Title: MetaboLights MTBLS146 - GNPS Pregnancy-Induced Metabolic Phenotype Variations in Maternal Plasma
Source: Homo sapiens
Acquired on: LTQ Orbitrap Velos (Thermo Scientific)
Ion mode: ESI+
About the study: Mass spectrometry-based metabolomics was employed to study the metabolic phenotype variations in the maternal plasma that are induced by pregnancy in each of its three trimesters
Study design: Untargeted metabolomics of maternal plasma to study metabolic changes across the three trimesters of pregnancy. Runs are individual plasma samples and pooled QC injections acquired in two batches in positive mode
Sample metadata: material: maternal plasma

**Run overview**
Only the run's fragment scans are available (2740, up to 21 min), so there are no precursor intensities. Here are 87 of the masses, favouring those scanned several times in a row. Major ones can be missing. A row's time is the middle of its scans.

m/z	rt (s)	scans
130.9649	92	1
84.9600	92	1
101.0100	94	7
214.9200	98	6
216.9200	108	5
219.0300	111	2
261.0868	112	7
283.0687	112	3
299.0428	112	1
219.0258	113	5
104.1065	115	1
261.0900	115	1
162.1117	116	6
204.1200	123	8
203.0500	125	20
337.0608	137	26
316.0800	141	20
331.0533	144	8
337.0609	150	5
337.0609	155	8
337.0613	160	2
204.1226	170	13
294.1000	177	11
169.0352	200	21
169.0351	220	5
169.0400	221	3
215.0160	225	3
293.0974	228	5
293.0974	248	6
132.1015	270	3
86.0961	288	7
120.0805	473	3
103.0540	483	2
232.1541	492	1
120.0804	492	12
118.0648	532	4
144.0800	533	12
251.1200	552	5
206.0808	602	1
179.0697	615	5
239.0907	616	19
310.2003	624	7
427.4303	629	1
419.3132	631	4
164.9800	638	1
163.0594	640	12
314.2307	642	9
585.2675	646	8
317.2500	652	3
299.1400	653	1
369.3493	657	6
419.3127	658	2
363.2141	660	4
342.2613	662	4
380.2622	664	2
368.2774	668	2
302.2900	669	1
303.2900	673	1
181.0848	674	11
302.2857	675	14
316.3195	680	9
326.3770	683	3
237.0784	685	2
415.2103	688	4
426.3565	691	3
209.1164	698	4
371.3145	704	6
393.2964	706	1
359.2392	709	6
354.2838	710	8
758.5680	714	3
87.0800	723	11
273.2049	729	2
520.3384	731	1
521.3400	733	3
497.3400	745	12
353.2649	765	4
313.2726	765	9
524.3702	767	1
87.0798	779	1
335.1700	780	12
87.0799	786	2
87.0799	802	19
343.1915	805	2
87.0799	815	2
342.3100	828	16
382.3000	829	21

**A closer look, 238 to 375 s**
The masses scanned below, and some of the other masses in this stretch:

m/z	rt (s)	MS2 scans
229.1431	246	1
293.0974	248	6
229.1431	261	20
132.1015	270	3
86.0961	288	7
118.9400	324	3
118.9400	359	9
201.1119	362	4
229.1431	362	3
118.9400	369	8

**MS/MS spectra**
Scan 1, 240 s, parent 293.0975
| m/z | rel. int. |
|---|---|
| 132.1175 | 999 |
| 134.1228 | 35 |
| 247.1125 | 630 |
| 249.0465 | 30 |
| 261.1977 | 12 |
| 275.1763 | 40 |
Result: Likely metal adduct ion. This scan alone may not settle the call. Estimated probability 0.80.

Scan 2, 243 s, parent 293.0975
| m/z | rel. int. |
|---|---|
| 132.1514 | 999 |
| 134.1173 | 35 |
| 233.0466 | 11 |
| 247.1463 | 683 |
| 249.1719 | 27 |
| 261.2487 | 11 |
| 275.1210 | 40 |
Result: Best ion formula, uncertain: C10H17N2O8+. This ion alone may not settle the call. Much of the strong signal is not assigned to this ion.

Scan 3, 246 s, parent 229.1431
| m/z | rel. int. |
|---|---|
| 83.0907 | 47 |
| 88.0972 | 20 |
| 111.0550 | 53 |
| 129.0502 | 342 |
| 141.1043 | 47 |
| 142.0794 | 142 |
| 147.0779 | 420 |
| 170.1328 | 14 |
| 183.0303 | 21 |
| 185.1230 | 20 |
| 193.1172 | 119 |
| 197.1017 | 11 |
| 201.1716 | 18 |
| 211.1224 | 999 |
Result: Best ion formula, uncertain: C12H21O4+. This scan alone may not settle the call. Much of the strong signal is not assigned to this ion.

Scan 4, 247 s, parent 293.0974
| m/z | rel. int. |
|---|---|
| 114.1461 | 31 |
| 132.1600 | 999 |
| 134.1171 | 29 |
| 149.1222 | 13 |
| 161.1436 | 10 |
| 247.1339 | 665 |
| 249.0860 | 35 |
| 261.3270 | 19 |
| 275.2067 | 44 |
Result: Best ion formula, uncertain: C10H17N2O8+. This ion alone may not settle the call. Much of the strong signal is not assigned to this ion.

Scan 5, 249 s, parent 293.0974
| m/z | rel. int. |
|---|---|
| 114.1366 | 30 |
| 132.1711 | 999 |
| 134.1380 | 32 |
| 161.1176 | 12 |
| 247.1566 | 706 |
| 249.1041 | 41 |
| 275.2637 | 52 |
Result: Best ion formula, uncertain: C10H17N2O8+. This ion alone may not settle the call. Much of the strong signal is not assigned to this ion.

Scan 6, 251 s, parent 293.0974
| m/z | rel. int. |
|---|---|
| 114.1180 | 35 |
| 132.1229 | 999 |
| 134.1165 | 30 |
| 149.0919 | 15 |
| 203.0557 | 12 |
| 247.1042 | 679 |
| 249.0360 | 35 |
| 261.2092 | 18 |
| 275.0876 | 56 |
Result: Best ion formula, uncertain: C10H17N2O8+. This ion alone may not settle the call. Much of the strong signal is not assigned to this ion.

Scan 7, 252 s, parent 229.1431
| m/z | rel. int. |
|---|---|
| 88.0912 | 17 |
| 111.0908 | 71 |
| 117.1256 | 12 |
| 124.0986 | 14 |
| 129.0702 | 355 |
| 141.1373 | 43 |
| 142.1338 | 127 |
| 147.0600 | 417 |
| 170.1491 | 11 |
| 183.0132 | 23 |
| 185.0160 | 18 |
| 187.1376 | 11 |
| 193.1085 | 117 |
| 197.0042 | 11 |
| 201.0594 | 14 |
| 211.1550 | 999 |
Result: Composition C12H21O4+; not identified further. This scan alone may not settle the call. Much of the strong signal is not assigned to this ion.

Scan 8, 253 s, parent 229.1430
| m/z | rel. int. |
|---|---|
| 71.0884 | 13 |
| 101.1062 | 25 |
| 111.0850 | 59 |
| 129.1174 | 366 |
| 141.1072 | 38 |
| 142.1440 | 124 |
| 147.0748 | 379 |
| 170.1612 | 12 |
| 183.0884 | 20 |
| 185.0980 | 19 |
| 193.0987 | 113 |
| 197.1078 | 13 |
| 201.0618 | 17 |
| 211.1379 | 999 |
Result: Best ion formula, uncertain: C12H21O4+. This scan alone may not settle the call. Much of the strong signal is not assigned to this ion.

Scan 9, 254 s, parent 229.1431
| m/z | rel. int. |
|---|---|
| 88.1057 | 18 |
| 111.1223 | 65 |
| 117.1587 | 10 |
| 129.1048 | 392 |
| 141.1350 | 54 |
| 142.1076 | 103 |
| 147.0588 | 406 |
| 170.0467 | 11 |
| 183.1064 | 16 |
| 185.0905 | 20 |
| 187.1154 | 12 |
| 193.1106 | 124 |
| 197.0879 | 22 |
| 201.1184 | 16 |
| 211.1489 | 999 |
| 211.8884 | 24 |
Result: Best ion formula, uncertain: C12H21O4+. This scan alone may not settle the call. Much of the strong signal is not assigned to this ion.

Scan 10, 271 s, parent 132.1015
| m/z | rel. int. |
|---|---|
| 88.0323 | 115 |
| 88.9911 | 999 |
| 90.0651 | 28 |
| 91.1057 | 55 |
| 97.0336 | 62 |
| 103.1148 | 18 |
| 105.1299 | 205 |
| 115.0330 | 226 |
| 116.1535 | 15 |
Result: Best ion formula, uncertain: C6H14NO2+. Much of the strong signal is not assigned to this ion.

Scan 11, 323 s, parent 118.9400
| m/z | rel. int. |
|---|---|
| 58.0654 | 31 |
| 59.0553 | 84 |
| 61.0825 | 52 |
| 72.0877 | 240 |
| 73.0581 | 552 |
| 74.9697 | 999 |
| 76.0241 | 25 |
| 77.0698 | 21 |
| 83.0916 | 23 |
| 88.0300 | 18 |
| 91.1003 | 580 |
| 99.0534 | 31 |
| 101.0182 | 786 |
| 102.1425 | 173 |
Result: Likely inorganic or metal-containing ion. This scan alone may not settle the call. Estimated probability 0.78.

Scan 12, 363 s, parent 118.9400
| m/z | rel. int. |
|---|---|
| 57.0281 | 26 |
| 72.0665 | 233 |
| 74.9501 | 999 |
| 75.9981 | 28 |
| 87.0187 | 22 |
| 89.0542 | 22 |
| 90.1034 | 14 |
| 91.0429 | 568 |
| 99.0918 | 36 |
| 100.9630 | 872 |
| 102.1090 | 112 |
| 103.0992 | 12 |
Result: Likely inorganic or metal-containing ion. This scan alone may not settle the call. Estimated probability 0.78.

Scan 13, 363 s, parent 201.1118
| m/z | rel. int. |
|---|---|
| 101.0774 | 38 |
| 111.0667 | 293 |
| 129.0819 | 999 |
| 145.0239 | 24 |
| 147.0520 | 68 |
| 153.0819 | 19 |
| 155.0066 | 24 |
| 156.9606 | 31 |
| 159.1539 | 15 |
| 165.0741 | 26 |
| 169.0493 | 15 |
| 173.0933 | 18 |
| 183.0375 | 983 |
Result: Best ion formula, uncertain: C10H17O4+. This scan alone may not settle the call. Much of the strong signal is not assigned to this ion.

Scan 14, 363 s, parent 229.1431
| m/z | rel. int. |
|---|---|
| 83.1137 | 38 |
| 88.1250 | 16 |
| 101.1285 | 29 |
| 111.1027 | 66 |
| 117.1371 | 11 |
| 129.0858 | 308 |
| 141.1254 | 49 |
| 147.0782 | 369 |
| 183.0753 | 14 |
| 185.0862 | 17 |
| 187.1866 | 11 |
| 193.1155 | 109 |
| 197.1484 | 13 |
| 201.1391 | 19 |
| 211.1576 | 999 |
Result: Best ion formula, uncertain: C12H21O4+. This scan alone may not settle the call. Much of the strong signal is not assigned to this ion.

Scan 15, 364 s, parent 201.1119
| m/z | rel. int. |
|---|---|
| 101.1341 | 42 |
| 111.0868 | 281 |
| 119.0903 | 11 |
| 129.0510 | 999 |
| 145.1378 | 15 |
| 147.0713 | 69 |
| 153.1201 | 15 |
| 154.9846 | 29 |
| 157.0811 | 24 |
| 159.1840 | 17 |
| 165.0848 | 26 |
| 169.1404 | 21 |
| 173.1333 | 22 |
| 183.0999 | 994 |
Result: Best ion formula, uncertain: C10H17O4+. This scan alone may not settle the call. Much of the strong signal is not assigned to this ion.

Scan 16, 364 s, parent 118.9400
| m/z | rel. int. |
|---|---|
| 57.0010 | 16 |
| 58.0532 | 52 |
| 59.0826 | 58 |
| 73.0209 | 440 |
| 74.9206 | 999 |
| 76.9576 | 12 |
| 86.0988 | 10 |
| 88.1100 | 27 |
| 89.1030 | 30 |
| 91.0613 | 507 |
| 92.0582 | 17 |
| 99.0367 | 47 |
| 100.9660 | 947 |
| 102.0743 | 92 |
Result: Likely inorganic or metal-containing ion. This scan alone may not settle the call. Estimated probability 0.78.

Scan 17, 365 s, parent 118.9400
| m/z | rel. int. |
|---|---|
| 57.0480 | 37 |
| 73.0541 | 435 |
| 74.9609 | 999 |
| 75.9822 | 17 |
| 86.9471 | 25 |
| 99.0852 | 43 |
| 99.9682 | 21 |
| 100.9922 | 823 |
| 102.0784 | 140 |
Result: Likely inorganic or metal-containing ion. This scan alone may not settle the call. Estimated probability 0.78.

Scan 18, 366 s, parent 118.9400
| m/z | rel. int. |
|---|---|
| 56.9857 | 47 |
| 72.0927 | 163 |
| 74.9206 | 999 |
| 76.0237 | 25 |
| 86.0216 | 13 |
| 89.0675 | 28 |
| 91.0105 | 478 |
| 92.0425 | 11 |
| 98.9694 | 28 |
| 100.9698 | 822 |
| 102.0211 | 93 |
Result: Likely inorganic or metal-containing ion. This scan alone may not settle the call. Estimated probability 0.78.

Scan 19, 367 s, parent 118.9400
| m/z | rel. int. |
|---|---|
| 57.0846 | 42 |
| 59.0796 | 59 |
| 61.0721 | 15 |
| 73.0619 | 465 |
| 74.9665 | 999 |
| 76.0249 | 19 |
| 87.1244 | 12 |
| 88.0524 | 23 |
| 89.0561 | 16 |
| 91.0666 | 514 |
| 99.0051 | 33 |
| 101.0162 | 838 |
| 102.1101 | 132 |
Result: Likely inorganic or metal-containing ion. This scan alone may not settle the call. Estimated probability 0.78.

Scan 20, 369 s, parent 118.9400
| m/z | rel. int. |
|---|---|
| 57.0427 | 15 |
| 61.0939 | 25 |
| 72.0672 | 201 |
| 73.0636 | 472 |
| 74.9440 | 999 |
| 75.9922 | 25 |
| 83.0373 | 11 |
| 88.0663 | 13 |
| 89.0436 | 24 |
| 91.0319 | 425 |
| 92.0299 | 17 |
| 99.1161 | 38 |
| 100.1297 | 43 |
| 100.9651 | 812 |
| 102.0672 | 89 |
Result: Likely inorganic or metal-containing ion. This scan alone may not settle the call. Estimated probability 0.78.

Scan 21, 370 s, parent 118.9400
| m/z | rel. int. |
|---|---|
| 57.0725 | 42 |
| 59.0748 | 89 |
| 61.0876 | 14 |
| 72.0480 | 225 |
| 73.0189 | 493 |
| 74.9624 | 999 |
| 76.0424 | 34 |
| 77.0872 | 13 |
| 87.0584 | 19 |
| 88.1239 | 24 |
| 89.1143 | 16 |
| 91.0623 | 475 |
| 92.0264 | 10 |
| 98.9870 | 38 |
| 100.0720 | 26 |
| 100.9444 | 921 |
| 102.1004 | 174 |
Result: Likely inorganic or metal-containing ion. This scan alone may not settle the call. Estimated probability 0.78.

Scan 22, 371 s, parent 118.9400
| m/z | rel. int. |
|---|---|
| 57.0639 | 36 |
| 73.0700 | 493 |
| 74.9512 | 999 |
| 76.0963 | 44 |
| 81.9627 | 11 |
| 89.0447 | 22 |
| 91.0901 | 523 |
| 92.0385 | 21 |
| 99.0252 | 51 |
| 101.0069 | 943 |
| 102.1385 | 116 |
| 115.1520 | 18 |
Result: Likely inorganic or metal-containing ion. This scan alone may not settle the call. Estimated probability 0.78.

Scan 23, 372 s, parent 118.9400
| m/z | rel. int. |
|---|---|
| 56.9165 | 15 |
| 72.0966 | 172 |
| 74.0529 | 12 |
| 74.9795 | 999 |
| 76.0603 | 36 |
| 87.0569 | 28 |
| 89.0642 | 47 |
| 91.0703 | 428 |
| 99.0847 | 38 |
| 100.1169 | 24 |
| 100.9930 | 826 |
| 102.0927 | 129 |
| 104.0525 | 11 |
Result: Likely inorganic or metal-containing ion. This scan alone may not settle the call. Estimated probability 0.78.

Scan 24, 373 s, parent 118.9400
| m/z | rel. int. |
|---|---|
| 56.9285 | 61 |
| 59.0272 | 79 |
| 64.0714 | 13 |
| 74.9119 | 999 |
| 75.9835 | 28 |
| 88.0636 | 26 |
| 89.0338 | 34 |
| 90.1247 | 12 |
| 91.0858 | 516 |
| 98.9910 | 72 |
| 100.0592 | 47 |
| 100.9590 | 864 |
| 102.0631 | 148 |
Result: Likely inorganic or metal-containing ion. Estimated probability 0.80.

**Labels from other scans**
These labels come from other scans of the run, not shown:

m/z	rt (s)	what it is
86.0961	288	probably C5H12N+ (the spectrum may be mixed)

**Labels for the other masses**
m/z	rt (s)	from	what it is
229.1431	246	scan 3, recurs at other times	tentatively C12H21O4+ (the spectrum may be mixed) (perhaps background, or a peak's tail)
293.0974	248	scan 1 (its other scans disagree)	probably a metal adduct ion
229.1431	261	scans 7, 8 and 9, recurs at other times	probably C12H21O4+ (the spectrum may be mixed) (perhaps background, or a peak's tail)
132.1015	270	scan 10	tentatively C6H14NO2+ (the spectrum may be mixed)
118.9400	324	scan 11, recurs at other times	probably an inorganic or metal-containing ion (perhaps background, or a peak's tail)
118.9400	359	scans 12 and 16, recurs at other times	probably an inorganic or metal-containing ion (perhaps background, or a peak's tail)
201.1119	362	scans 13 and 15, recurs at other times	tentatively C10H17O4+ (the spectrum may be mixed) (perhaps background, or a peak's tail)
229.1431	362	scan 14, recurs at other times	tentatively C12H21O4+ (the spectrum may be mixed) (perhaps background, or a peak's tail)
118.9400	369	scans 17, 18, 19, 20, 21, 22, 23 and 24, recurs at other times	probably an inorganic or metal-containing ion (perhaps background, or a peak's tail)